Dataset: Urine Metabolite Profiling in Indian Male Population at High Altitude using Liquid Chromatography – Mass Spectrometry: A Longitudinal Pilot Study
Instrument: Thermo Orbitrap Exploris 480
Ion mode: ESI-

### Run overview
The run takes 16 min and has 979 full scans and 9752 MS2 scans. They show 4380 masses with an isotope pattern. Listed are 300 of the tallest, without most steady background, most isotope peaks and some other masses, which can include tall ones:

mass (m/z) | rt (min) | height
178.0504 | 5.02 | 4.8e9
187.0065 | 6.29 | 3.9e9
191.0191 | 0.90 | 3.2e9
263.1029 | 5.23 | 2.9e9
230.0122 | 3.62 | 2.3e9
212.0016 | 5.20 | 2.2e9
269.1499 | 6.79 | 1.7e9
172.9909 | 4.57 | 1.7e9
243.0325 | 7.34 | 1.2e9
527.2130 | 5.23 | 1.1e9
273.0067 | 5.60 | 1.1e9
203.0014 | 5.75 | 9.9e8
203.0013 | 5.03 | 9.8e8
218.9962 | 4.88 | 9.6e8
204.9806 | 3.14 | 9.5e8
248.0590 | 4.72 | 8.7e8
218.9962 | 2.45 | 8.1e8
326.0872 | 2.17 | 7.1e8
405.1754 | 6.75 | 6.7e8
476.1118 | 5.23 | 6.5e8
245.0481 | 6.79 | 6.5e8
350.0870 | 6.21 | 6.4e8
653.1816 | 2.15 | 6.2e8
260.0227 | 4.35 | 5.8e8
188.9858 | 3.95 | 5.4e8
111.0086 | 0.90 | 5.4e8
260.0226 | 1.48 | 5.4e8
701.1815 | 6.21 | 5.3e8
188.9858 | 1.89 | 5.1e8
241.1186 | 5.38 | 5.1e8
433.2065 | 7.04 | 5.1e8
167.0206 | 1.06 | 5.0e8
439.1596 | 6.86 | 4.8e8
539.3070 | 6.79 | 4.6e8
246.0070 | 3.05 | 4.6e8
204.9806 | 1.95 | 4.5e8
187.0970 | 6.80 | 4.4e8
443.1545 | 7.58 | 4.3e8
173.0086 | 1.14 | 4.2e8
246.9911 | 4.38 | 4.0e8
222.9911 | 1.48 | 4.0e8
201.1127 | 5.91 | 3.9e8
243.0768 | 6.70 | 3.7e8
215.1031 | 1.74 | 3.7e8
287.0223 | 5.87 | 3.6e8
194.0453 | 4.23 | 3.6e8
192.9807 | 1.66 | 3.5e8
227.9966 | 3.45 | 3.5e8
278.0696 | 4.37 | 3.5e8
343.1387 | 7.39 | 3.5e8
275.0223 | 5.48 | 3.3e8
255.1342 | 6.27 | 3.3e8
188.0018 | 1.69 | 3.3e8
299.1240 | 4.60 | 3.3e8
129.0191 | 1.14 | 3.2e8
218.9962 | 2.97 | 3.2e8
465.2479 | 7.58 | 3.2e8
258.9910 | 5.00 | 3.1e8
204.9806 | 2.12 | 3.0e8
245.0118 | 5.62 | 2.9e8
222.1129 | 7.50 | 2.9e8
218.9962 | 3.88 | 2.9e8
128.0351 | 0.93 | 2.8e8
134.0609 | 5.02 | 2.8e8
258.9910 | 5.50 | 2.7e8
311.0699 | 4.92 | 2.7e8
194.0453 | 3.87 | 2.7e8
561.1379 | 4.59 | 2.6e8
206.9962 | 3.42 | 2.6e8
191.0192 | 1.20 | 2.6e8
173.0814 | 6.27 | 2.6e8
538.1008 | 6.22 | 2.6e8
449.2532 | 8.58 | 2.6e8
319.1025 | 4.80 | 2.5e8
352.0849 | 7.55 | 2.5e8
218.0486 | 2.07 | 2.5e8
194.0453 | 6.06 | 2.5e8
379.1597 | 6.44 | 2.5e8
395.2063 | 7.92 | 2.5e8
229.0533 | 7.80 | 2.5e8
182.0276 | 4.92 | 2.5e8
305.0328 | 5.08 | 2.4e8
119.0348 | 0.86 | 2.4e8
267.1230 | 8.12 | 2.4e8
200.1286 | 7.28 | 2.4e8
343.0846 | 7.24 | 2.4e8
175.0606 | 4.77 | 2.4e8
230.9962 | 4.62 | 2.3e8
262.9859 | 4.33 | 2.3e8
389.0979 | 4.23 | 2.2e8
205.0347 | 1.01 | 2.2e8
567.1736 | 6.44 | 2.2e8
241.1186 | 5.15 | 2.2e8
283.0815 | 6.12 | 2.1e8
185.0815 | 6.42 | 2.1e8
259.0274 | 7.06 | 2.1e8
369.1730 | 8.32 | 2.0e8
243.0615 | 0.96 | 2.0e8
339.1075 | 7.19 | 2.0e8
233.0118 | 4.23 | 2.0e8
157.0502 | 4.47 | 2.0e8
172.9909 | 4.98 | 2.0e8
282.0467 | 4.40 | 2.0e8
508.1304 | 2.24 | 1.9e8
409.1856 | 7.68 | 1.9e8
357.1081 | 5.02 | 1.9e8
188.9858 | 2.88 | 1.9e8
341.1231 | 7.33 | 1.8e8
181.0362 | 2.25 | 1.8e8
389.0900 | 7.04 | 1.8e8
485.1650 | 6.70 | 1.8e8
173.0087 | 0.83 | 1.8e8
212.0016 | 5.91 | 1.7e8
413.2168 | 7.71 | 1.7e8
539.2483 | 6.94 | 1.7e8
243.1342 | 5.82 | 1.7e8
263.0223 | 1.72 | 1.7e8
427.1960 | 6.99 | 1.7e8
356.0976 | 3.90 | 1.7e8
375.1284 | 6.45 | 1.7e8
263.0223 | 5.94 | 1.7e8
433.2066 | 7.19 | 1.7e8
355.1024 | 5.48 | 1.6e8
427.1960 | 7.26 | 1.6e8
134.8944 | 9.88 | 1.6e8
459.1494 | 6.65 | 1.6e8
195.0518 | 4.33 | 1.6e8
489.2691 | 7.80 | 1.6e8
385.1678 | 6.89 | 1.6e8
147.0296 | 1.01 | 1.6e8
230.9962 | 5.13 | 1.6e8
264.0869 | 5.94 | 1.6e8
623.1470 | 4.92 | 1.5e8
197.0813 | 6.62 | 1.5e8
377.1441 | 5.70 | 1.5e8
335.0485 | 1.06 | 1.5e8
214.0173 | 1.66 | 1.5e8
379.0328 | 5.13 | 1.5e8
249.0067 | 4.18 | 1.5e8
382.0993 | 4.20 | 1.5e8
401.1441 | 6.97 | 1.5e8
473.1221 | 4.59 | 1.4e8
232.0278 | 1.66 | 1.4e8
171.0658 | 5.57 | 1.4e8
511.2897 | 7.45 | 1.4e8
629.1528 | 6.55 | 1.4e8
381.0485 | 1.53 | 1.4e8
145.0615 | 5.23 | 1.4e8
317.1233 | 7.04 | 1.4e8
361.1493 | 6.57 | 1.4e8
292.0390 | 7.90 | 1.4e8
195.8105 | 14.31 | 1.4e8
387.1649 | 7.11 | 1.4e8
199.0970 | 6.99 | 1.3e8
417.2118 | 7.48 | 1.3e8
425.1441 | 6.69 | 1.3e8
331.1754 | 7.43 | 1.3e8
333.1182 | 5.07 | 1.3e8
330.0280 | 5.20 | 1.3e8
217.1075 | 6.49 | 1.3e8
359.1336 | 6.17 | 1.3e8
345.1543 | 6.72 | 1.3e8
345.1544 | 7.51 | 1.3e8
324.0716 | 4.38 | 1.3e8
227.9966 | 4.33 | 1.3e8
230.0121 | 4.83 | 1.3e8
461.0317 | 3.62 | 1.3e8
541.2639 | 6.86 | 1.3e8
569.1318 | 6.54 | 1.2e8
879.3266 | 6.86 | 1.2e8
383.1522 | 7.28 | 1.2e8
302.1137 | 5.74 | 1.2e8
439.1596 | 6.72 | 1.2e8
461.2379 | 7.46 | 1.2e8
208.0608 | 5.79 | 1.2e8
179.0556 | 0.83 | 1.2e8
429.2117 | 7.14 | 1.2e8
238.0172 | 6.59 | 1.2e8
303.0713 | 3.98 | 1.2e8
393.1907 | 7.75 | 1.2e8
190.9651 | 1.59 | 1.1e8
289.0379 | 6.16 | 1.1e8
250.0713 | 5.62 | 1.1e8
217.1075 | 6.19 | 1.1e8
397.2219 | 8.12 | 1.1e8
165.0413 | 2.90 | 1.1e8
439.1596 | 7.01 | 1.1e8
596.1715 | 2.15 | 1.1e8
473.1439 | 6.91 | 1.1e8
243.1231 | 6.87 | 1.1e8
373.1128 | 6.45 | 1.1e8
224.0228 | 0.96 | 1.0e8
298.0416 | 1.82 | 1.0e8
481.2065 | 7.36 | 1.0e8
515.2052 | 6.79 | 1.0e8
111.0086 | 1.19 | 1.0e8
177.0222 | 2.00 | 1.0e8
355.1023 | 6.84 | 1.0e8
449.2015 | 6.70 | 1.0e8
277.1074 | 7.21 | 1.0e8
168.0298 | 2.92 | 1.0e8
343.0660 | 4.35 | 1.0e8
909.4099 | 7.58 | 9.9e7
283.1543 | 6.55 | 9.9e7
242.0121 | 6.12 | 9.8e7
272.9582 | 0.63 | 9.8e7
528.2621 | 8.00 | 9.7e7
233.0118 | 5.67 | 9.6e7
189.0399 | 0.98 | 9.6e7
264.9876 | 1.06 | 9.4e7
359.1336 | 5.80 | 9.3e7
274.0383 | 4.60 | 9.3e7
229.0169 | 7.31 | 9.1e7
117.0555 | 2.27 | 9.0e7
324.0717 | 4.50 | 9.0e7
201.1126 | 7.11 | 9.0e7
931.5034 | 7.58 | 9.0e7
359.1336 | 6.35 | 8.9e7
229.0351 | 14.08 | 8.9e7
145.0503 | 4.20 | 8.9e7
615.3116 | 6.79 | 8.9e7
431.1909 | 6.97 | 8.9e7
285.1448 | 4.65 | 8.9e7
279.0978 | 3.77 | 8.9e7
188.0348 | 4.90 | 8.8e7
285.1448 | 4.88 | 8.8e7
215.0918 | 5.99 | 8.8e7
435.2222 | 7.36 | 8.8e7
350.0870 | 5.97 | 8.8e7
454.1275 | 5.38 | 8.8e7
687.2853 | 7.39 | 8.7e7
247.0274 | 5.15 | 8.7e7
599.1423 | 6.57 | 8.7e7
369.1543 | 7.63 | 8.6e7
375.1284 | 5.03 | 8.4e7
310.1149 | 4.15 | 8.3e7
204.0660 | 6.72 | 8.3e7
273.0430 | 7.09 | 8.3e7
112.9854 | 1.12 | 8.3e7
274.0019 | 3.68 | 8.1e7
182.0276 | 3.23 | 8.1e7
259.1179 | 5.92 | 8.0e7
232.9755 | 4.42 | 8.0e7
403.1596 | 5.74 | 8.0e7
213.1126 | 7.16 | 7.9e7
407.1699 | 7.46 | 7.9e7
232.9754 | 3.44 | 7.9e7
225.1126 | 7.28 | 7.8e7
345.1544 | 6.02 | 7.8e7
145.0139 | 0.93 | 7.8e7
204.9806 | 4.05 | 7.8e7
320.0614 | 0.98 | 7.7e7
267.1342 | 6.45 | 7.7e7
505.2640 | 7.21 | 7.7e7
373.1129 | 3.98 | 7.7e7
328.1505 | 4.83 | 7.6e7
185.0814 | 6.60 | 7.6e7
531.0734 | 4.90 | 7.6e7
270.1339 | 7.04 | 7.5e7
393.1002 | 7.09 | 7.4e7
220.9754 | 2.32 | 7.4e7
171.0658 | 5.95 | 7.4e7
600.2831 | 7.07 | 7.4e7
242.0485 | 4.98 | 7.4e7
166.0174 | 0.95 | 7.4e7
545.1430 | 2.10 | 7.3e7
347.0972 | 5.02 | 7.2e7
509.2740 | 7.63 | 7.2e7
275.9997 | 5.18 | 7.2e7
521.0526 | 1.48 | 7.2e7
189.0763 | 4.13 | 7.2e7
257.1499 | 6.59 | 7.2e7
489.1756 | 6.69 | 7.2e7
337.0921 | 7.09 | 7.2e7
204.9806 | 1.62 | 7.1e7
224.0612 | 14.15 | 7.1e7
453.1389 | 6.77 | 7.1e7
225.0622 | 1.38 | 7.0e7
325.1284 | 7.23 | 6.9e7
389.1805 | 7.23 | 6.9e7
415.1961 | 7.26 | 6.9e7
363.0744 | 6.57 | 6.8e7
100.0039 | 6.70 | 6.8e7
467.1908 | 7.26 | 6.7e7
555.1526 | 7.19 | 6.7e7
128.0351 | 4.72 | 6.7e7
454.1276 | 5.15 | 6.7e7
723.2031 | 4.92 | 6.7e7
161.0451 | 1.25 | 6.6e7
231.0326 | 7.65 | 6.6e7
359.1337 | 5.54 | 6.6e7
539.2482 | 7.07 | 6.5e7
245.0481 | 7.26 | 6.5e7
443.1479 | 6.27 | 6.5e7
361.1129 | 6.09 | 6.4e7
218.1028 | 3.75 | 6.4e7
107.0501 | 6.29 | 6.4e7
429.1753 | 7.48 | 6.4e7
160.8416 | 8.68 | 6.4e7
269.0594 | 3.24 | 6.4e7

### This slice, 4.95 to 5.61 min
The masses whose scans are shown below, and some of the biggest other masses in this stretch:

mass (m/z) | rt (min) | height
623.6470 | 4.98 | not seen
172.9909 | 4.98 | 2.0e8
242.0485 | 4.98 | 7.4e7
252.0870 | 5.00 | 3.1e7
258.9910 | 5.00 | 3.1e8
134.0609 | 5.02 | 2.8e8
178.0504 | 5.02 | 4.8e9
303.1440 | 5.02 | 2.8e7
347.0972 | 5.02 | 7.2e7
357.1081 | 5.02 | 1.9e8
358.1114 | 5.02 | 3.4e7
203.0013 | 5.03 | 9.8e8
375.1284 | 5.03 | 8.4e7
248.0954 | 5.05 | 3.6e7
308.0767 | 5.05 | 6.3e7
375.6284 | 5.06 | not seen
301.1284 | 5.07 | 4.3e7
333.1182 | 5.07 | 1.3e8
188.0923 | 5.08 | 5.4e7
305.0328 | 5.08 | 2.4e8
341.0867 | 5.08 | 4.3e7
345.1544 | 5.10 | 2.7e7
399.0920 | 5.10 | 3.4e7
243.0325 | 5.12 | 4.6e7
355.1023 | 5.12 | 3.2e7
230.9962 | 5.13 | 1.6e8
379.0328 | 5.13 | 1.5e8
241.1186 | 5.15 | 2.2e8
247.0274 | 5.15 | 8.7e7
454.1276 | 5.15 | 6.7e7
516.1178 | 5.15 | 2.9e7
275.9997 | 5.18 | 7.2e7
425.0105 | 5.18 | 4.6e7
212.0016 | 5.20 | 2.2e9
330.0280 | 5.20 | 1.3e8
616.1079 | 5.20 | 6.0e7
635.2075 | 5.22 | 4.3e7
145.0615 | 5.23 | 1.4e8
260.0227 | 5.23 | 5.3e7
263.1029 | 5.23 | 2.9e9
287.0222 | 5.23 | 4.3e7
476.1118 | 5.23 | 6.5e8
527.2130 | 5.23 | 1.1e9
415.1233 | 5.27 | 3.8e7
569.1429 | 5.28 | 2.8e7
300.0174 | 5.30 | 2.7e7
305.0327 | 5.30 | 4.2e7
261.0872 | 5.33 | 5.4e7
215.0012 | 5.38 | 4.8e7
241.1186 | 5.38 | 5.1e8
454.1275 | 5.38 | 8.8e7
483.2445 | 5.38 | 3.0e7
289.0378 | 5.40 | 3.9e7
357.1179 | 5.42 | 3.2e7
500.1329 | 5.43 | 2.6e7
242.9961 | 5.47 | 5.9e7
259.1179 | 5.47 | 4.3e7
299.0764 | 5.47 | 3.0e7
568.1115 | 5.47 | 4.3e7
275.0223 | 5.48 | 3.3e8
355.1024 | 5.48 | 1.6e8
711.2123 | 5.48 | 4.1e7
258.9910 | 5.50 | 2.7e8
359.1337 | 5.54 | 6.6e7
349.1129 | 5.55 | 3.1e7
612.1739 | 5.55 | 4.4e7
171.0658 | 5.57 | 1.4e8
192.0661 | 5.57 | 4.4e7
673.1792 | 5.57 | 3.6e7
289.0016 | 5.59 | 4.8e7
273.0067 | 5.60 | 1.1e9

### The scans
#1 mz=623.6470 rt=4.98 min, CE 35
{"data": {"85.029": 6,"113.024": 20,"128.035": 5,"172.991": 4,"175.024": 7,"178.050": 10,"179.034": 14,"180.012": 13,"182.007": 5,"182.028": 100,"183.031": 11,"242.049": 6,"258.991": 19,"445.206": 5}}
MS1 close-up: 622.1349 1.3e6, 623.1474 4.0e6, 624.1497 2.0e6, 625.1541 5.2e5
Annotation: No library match. Formula: undetermined. Small ions: 113.024 C5H5O3-, 85.029 C4H5O2-. Often a marker: 113.024 (hexuronic acid or hexose fragment); isomers are possible.

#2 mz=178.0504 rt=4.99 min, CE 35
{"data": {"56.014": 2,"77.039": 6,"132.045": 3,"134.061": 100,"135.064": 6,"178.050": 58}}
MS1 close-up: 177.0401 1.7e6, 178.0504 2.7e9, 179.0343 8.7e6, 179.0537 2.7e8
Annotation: Composition C9H8NO3-; not identified further. Estimated probability 1.00.
Fragment ions:
  m/z 178.050 C9H8NO3- (precursor)
  m/z 134.061 C8H8NO- loss of CO2
  m/z 77.039 C6H5-

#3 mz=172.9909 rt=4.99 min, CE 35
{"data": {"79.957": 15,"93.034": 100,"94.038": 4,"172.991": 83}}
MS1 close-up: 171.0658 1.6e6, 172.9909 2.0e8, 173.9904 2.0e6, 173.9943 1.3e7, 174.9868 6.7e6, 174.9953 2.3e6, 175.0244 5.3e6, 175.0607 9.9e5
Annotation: Best structure, with high confidence: Phenylsulfate, O=S(=O)(O)Oc1ccccc1 (C6H6O4S, [M-H]-). Estimated probability 0.94. Likely class: Organic sulfuric acids and derivatives.
Fragment ions:
  m/z 172.991 C6H5O4S- (precursor)
  m/z 93.034 C6H5O- from *Oc1ccccc1
Chance of each structure for C6H6O4S [M-H]-:
  Phenylsulfate, O=S(=O)(O)Oc1ccccc1 (0.94)
  other (0.06)

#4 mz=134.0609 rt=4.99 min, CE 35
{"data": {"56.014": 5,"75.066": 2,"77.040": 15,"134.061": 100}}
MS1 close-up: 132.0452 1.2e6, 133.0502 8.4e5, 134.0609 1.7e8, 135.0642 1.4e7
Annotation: Comes out with scan 2, which has this ion among its fragments, so it may be a piece broken off in the ion source. Going by this scan only: Composition C8H8NO-; not identified further. Possibly formed in the source. Estimated probability 0.99.
Fragment ions:
  m/z 134.061 C8H8NO- (precursor)
  m/z 77.040 C6H5- loss of C2H3NO
  m/z 56.014 C2H2NO- loss of C6H6

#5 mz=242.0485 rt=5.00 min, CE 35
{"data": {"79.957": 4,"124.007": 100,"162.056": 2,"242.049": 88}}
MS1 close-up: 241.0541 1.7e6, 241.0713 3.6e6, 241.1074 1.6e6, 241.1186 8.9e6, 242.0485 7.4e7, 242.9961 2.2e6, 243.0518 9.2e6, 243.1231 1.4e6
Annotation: Likely phenylacetyltaurine, O=C(Cc1ccccc1)NCCS(=O)(=O)O (C10H13NO4S, [M-H]-). Estimated probability 0.73.
Fragment ions:
  m/z 242.049 C10H12NO4S- (precursor)
  m/z 124.007 C2H6NO3S- taurine
Chance of each structure for C10H13NO4S [M-H]-:
  phenylacetyltaurine, O=C(Cc1ccccc1)NCCS(=O)(=O)O (0.73)
  other (0.27)

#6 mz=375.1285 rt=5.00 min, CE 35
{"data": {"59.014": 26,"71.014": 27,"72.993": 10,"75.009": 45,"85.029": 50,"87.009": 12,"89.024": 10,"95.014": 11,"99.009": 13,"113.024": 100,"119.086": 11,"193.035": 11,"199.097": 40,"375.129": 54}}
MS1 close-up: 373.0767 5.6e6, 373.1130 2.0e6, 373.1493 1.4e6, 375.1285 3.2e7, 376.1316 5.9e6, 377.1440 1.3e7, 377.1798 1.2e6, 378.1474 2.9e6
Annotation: Likely formula C16H24O10 ([M-H]-, ion C16H23O10-). Estimated probability 0.96.
Fragment ions:
  m/z 375.129 C16H23O10- (precursor)
  m/z 199.097 C10H15O4-
  m/z 193.035 C6H9O7-
  m/z 119.086 C9H11-
  m/z 113.024 C5H5O3-
  m/z 99.009 C4H3O3-
  m/z 95.014 C5H3O2-
  m/z 89.024 C3H5O3-
  m/z 87.009 C3H3O3-
  m/z 85.029 C4H5O2-
  m/z 75.009 C2H3O3-
  m/z 72.993 C2HO3-
  m/z 71.014 C3H3O2-
  m/z 59.014 C2H3O2-

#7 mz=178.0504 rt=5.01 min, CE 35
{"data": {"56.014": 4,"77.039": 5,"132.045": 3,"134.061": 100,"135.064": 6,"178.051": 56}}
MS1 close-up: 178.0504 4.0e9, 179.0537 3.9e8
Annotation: Composition C9H8NO3-; not identified further. Estimated probability 1.00.
Fragment ions:
  m/z 178.051 C9H8NO3- (precursor)
  m/z 134.061 C8H8NO- loss of CO2
  m/z 77.039 C6H5-

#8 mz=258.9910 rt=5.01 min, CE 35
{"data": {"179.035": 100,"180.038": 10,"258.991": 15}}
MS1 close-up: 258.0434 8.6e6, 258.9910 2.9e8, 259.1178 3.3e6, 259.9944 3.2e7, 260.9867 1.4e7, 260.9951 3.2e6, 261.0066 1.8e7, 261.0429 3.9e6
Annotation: Likely formula C9H8O7S ([M-H]-, ion C9H7O7S-). Estimated probability 1.00.
Fragment ions:
  m/z 258.991 C9H7O7S- (precursor)
  m/z 179.035 C9H7O4- loss of SO3
Chance of each structure for C9H8O7S [M-H]-:
  caffeic acid 3-sulfate, O=C(O)C=Cc1ccc(O)c(OS(=O)(=O)O)c1 (0.17)
  Caffeic acid 4-O-sulfate, O=C(O)C=Cc1ccc(OS(=O)(=O)O)c(O)c1 (0.17)
  other (0.66)

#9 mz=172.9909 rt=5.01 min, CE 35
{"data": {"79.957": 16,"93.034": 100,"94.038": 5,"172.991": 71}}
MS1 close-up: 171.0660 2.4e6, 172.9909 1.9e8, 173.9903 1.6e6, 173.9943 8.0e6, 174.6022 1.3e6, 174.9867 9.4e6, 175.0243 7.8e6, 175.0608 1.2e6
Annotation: Best structure, with high confidence: Phenylsulfate, O=S(=O)(O)Oc1ccccc1 (C6H6O4S, [M-H]-). Estimated probability 0.94.
Fragment ions:
  m/z 172.991 C6H5O4S- (precursor)
  m/z 93.034 C6H5O- from *Oc1ccccc1
Chance of each structure for C6H6O4S [M-H]-:
  Phenylsulfate, O=S(=O)(O)Oc1ccccc1 (0.94)
  other (0.06)

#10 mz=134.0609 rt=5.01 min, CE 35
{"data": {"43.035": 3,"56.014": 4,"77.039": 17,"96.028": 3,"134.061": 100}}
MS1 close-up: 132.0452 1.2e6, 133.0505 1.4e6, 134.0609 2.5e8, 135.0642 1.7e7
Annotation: Comes out with scan 2, which has this ion among its fragments, so it may be a piece broken off in the ion source. From this scan alone: Composition C8H8NO-; not identified further. Possibly formed in the source. Estimated probability 1.00.
Fragment ions:
  m/z 134.061 C8H8NO- (precursor)
  m/z 77.039 C6H5- loss of C2H3NO
  m/z 56.014 C2H2NO- loss of C6H6

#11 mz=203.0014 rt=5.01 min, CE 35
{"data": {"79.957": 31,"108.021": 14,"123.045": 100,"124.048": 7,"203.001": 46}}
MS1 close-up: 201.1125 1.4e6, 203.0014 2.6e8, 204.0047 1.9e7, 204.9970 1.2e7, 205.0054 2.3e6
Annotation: Likely formula C7H8O5S ([M-H]-, ion C7H7O5S-). Estimated probability 1.00.
Fragment ions:
  m/z 203.001 C7H7O5S- (precursor)
  m/z 123.045 C7H7O2- loss of SO3
  m/z 108.021 C6H4O2-•
Chance of each structure for C7H8O5S [M-H]-:
  2-Methoxyphenol sulfate, COc1ccccc1OS(=O)(=O)O (0.26)
  3-Methoxyphenol sulfate, COc1cccc(OS(=O)(=O)O)c1 (0.07)
  other (0.67)

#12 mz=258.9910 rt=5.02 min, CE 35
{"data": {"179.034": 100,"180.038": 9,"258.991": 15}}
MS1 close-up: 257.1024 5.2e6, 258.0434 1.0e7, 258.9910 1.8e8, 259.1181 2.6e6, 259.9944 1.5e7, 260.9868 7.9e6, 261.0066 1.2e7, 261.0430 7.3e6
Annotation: Likely formula C9H8O7S ([M-H]-, ion C9H7O7S-). Estimated probability 1.00.
Fragment ions:
  m/z 258.991 C9H7O7S- (precursor)
  m/z 179.034 C9H7O4- loss of SO3
Chance of each structure for C9H8O7S [M-H]-:
  caffeic acid 3-sulfate, O=C(O)C=Cc1ccc(O)c(OS(=O)(=O)O)c1 (0.17)
  Caffeic acid 4-O-sulfate, O=C(O)C=Cc1ccc(OS(=O)(=O)O)c(O)c1 (0.17)
  other (0.66)

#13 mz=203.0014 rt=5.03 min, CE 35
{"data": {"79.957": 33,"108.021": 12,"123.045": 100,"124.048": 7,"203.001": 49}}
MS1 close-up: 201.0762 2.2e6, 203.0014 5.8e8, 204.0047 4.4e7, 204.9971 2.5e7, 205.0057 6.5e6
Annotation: Likely formula C7H8O5S ([M-H]-, ion C7H7O5S-). Estimated probability 1.00.
Fragment ions:
  m/z 203.001 C7H7O5S- (precursor)
  m/z 123.045 C7H7O2- loss of SO3
  m/z 108.021 C6H4O2-•
Chance of each structure for C7H8O5S [M-H]-:
  2-Methoxyphenol sulfate, COc1ccccc1OS(=O)(=O)O (0.26)
  3-Methoxyphenol sulfate, COc1cccc(OS(=O)(=O)O)c1 (0.07)
  other (0.67)

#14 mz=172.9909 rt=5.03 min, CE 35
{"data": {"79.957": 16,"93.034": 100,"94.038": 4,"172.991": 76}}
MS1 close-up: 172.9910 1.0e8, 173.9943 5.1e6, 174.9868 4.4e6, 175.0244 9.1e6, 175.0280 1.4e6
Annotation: Best structure, with high confidence: Phenylsulfate, O=S(=O)(O)Oc1ccccc1 (C6H6O4S, [M-H]-). Estimated probability 0.94. Likely class: Organic sulfuric acids and derivatives.
Fragment ions:
  m/z 172.991 C6H5O4S- (precursor)
  m/z 93.034 C6H5O- from *Oc1ccccc1
Chance of each structure for C6H6O4S [M-H]-:
  Phenylsulfate, O=S(=O)(O)Oc1ccccc1 (0.94)
  other (0.06)

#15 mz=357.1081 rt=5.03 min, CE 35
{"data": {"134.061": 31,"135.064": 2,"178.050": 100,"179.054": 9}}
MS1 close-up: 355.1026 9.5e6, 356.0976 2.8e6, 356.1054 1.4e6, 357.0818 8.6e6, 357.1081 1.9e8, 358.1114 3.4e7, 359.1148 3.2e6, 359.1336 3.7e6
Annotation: Composition C18H17N2O6-; not identified further. Estimated probability 0.98.
Fragment ions:
  m/z 178.050 C9H8NO3-
  m/z 134.061 C8H8NO-

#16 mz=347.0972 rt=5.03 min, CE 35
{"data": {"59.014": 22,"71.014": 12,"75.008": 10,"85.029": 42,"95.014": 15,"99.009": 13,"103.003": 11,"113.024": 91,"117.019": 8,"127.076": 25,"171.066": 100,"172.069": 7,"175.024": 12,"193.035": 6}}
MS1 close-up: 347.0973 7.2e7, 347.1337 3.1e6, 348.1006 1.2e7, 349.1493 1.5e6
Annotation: Likely formula C14H20O10 ([M-H]-, ion C14H19O10-). Estimated probability 0.99.
Fragment ions:
  m/z 193.035 C6H9O7-
  m/z 175.024 C6H7O6-
  m/z 171.066 C8H11O4-
  m/z 127.076 C7H11O2-
  m/z 117.019 C4H5O4-
  m/z 113.024 C5H5O3-
  m/z 103.003 C3H3O4-
  m/z 99.009 C4H3O3-
  m/z 95.014 C5H3O2-
  m/z 85.029 C4H5O2-
  m/z 75.008 C2H3O3-
  m/z 71.014 C3H3O2-
  m/z 59.014 C2H3O2-

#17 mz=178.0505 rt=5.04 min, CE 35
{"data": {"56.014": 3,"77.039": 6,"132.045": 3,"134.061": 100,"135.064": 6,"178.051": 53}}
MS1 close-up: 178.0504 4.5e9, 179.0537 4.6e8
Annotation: Composition C9H8NO3-; not identified further. Estimated probability 1.00.
Fragment ions:
  m/z 178.051 C9H8NO3- (precursor)
  m/z 134.061 C8H8NO- loss of CO2
  m/z 77.039 C6H5-

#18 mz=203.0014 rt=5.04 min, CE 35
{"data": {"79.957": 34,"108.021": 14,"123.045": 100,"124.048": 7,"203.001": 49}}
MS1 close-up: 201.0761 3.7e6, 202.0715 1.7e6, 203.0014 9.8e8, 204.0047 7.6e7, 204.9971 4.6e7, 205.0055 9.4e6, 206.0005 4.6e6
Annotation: Likely formula C7H8O5S ([M-H]-, ion C7H7O5S-). Estimated probability 1.00. Likely class: Organic sulfuric acids and derivatives.
Fragment ions:
  m/z 203.001 C7H7O5S- (precursor)
  m/z 123.045 C7H7O2- loss of SO3
  m/z 108.021 C6H4O2-•
Chance of each structure for C7H8O5S [M-H]-:
  2-Methoxyphenol sulfate, COc1ccccc1OS(=O)(=O)O (0.26)
  3-Methoxyphenol sulfate, COc1cccc(OS(=O)(=O)O)c1 (0.07)
  other (0.67)

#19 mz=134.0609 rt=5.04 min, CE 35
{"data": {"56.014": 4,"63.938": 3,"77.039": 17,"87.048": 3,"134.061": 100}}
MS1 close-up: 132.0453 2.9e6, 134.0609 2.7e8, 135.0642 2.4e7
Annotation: Comes out with scan 2, which has this ion among its fragments, so it may be a piece broken off in the ion source. Without that clue: Composition C8H8NO-; not identified further. Possibly formed in the source. Estimated probability 1.00.
Fragment ions:
  m/z 134.061 C8H8NO- (precursor)
  m/z 77.039 C6H5- loss of C2H3NO
  m/z 56.014 C2H2NO- loss of C6H6

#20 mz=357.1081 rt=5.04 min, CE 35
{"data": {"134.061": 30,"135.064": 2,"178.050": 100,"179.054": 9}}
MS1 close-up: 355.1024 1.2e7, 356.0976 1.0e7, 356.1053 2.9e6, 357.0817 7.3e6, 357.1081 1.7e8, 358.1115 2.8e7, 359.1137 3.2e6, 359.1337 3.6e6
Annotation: Composition C18H17N2O6-; not identified further. Estimated probability 0.98.
Fragment ions:
  m/z 178.050 C9H8NO3-
  m/z 134.061 C8H8NO-

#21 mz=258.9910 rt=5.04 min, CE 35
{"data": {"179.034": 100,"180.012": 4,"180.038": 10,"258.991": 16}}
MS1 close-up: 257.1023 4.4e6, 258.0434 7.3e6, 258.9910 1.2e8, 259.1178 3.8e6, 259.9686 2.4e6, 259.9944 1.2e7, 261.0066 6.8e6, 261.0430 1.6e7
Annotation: Likely formula C9H8O7S ([M-H]-, ion C9H7O7S-). Estimated probability 1.00.
Fragment ions:
  m/z 258.991 C9H7O7S- (precursor)
  m/z 179.034 C9H7O4- loss of SO3
Chance of each structure for C9H8O7S [M-H]-:
  caffeic acid 3-sulfate, O=C(O)C=Cc1ccc(O)c(OS(=O)(=O)O)c1 (0.17)
  Caffeic acid 4-O-sulfate, O=C(O)C=Cc1ccc(OS(=O)(=O)O)c(O)c1 (0.17)
  other (0.66)

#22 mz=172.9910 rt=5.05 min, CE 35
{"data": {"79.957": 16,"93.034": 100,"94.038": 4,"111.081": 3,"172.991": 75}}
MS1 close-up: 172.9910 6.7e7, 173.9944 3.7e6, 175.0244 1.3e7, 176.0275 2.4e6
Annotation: Best structure, with high confidence: Phenylsulfate, O=S(=O)(O)Oc1ccccc1 (C6H6O4S, [M-H]-). Estimated probability 0.94. Likely class: Organic sulfuric acids and derivatives.
Fragment ions:
  m/z 172.991 C6H5O4S- (precursor)
  m/z 93.034 C6H5O- from *Oc1ccccc1
Chance of each structure for C6H6O4S [M-H]-:
  Phenylsulfate, O=S(=O)(O)Oc1ccccc1 (0.94)
  other (0.06)

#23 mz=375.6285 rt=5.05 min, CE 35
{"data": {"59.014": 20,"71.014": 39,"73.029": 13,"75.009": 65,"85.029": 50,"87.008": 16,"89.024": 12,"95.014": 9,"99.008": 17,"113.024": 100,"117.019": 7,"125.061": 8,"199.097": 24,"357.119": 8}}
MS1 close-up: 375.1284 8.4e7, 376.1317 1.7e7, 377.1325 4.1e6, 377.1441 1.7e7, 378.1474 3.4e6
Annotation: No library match. Formula: undetermined. Small ions: 125.061 C7H9O2-, 117.019 C4H5O4-, 113.024 C5H5O3-, 99.008 C4H3O3-, 95.014 C5H3O2-, 89.024 C3H5O3-, 87.008 C3H3O3-, 85.029 C4H5O2-, 75.009 C2H3O3-, 73.029 C3H5O2-, 71.014 C3H3O2-, 59.014 C2H3O2-. Often a marker: 113.024 (hexuronic acid or hexose fragment); isomers are possible.

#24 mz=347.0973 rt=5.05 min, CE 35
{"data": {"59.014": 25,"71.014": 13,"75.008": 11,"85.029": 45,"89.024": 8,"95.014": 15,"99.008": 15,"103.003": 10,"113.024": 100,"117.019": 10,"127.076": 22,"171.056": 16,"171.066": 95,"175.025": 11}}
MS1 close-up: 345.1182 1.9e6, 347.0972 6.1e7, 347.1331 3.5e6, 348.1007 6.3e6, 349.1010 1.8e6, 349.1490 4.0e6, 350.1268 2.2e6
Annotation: Likely formula C14H20O10 ([M-H]-, ion C14H19O10-). Estimated probability 0.99.
Fragment ions:
  m/z 175.025 C6H7O6-
  m/z 171.066 C8H11O4-
  m/z 127.076 C7H11O2-
  m/z 117.019 C4H5O4-
  m/z 113.024 C5H5O3-
  m/z 103.003 C3H3O4-
  m/z 99.008 C4H3O3-
  m/z 95.014 C5H3O2-
  m/z 89.024 C3H5O3-
  m/z 85.029 C4H5O2-
  m/z 75.008 C2H3O3-
  m/z 71.014 C3H3O2-
  m/z 59.014 C2H3O2-

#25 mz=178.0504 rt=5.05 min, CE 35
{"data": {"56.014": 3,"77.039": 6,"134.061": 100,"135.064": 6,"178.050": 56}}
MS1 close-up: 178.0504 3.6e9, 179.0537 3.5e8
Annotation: Composition C9H8NO3-; not identified further. Estimated probability 1.00.
Fragment ions:
  m/z 178.050 C9H8NO3- (precursor)
  m/z 134.061 C8H8NO- loss of CO2
  m/z 77.039 C6H5-

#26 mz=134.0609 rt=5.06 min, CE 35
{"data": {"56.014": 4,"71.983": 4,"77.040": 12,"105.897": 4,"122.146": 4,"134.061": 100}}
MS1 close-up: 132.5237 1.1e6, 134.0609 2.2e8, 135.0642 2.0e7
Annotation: Elutes with scan 2, which has this ion among its fragments, so it may be a piece formed before the scan. Going by this scan only: Composition C8H8NO-; not identified further. Possibly formed in the source. Estimated probability 1.00.
Fragment ions:
  m/z 134.061 C8H8NO- (precursor)
  m/z 77.040 C6H5- loss of C2H3NO
  m/z 56.014 C2H2NO- loss of C6H6

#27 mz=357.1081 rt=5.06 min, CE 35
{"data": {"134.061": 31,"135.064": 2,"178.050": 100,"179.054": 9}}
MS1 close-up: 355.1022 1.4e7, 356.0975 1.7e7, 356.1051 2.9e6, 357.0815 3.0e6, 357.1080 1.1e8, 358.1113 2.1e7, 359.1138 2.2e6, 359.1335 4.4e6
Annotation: Composition C18H17N2O6-; not identified further. Estimated probability 0.98.
Fragment ions:
  m/z 178.050 C9H8NO3-
  m/z 134.061 C8H8NO-

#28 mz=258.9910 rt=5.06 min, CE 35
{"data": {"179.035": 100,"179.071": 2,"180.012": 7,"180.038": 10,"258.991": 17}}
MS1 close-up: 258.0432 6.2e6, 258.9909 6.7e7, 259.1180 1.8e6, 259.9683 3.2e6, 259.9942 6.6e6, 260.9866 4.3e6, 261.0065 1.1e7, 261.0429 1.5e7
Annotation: Likely formula C9H8O7S ([M-H]-, ion C9H7O7S-). Estimated probability 1.00.
Fragment ions:
  m/z 258.991 C9H7O7S- (precursor)
  m/z 179.035 C9H7O4- loss of SO3
Chance of each structure for C9H8O7S [M-H]-:
  caffeic acid 3-sulfate, O=C(O)C=Cc1ccc(O)c(OS(=O)(=O)O)c1 (0.17)
  Caffeic acid 4-O-sulfate, O=C(O)C=Cc1ccc(OS(=O)(=O)O)c(O)c1 (0.17)
  other (0.66)

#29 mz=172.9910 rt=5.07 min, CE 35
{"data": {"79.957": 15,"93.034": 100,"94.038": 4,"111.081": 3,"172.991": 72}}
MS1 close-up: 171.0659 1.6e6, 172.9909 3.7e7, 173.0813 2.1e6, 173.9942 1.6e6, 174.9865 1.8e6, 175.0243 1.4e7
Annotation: Best structure, with high confidence: Phenylsulfate, O=S(=O)(O)Oc1ccccc1 (C6H6O4S, [M-H]-). Estimated probability 0.94.
Fragment ions:
  m/z 172.991 C6H5O4S- (precursor)
  m/z 93.034 C6H5O- from *Oc1ccccc1
Chance of each structure for C6H6O4S [M-H]-:
  Phenylsulfate, O=S(=O)(O)Oc1ccccc1 (0.94)
  other (0.06)

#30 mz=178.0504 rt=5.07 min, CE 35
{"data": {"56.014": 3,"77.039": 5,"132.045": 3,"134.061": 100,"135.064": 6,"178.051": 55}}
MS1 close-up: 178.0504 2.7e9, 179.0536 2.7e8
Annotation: Composition C9H8NO3-; not identified further. Estimated probability 1.00.
Fragment ions:
  m/z 178.051 C9H8NO3- (precursor)
  m/z 134.061 C8H8NO- loss of CO2
  m/z 77.039 C6H5-

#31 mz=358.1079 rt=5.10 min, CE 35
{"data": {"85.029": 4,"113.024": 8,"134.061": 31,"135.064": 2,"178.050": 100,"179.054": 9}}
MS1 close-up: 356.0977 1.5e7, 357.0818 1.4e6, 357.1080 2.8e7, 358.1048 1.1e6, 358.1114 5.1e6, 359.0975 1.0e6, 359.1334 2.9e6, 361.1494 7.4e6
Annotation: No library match. Ranked ion formulas (unconfirmed): C22H16NO4-, score 0.62. If right, neutral C22H17NO4, [M-H]-. Under C22H16NO4-: assigned product ions: 178.050 C9H8NO3-, 134.061 C8H8NO-, 113.024 C5H5O3-.

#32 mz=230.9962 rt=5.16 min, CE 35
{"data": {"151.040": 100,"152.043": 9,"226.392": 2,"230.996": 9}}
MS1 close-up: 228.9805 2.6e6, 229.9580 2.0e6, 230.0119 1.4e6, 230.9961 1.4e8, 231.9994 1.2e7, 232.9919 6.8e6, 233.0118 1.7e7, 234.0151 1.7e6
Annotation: Likely formula C8H8O6S ([M-H]-, ion C8H7O6S-). Estimated probability 1.00.
Fragment ions:
  m/z 230.996 C8H7O6S- (precursor)
  m/z 151.040 C8H7O3- loss of SO3

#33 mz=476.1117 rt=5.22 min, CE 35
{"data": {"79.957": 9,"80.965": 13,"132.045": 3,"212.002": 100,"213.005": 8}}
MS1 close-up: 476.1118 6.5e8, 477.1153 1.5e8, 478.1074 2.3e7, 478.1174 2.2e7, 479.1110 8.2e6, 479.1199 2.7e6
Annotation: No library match. Ranked ion formulas (unconfirmed): C21H22N3O8S-, score 0.76. If right, neutral C21H23N3O8S, [M-H]-. Under C21H22N3O8S-: assigned product ions: 212.002 C8H6NO4S-, 80.965 HO3S-.

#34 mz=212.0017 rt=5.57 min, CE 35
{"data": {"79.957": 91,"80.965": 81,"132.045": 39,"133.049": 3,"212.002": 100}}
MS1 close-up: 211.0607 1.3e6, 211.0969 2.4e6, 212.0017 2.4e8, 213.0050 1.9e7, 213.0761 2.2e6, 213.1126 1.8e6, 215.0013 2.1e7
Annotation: Composition C8H6NO4S-; not identified further. Estimated probability 1.00.
Fragment ions:
  m/z 212.002 C8H6NO4S- (precursor)
  m/z 132.045 C8H6NO- loss of SO3
  m/z 80.965 HO3S-

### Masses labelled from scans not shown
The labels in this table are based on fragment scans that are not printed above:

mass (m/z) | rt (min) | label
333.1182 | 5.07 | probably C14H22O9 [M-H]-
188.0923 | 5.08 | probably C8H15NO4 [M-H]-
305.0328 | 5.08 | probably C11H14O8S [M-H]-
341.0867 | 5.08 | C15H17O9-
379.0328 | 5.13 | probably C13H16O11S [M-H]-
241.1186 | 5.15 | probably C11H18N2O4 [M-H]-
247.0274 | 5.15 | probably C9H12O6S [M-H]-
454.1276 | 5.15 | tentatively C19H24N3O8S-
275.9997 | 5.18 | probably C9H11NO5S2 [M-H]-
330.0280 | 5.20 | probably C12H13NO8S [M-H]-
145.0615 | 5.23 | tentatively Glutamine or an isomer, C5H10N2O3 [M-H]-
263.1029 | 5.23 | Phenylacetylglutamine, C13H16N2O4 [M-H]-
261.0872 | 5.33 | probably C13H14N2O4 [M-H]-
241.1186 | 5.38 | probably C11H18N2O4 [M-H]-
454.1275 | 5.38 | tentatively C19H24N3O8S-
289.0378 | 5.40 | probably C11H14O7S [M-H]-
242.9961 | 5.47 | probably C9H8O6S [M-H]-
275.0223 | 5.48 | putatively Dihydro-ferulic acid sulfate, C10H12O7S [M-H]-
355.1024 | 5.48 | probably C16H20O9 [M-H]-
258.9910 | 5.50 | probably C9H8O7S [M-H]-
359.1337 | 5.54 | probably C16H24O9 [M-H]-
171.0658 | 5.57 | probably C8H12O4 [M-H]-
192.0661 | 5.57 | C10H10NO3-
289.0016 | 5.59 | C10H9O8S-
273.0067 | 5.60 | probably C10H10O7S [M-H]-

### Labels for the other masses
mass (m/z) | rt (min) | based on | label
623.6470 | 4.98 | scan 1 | unknown
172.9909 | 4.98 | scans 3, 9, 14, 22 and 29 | Phenylsulfate, C6H6O4S [M-H]-
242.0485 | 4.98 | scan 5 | likely phenylacetyltaurine, C10H13NO4S [M-H]-
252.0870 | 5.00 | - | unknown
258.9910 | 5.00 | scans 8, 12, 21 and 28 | probably C9H8O7S [M-H]-
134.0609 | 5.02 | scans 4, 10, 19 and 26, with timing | C8H8NO-, probably an in-source fragment of the molecule that gives 178.0504 (C9H8NO3-)
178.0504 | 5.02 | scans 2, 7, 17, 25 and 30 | C9H8NO3-
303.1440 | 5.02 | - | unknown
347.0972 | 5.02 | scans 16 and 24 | probably C14H20O10 [M-H]-
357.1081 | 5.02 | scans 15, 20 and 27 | C18H17N2O6-
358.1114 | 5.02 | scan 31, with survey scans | probably an isotope peak of 357.1081
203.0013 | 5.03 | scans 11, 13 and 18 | probably C7H8O5S [M-H]-
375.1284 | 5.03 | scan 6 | probably C16H24O10 [M-H]-
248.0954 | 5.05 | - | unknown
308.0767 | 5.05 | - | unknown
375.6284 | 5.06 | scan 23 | unknown
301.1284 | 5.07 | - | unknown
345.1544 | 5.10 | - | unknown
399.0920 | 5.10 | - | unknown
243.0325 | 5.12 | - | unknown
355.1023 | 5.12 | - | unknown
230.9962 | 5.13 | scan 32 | probably C8H8O6S [M-H]-
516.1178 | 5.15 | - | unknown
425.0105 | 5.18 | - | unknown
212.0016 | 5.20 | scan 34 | C8H6NO4S-
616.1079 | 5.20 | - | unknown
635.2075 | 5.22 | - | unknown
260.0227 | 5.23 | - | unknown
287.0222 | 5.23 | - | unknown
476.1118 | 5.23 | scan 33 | unknown
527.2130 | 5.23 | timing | probably [2M-H]- of the molecule that gives 263.1029 (Phenylacetylglutamine)
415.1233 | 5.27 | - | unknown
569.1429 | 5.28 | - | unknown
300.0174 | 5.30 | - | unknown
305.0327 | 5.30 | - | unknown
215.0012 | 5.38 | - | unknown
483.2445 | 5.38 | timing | probably [2M-H]- of the molecule that gives 241.1186 (C11H18N2O4)
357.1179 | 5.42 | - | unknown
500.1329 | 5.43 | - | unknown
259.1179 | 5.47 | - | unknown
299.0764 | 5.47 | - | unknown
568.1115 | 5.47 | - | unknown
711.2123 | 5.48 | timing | probably [2M-H]- of the molecule that gives 355.1024 (C16H20O9)
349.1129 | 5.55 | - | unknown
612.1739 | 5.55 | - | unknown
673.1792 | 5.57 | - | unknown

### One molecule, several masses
- At 5.23 min, 2 masses probably come from one molecule, Phenylacetylglutamine (C13H16N2O4): 263.1029 [M-H]- and 527.2130 [2M-H]-.
- At 5.38 min, 2 masses probably come from one molecule, C11H18N2O4: 241.1186 [M-H]- and 483.2445 [2M-H]-.
- At 5.48 min, 2 masses probably come from one molecule, C16H20O9: 355.1024 [M-H]- and 711.2123 [2M-H]-.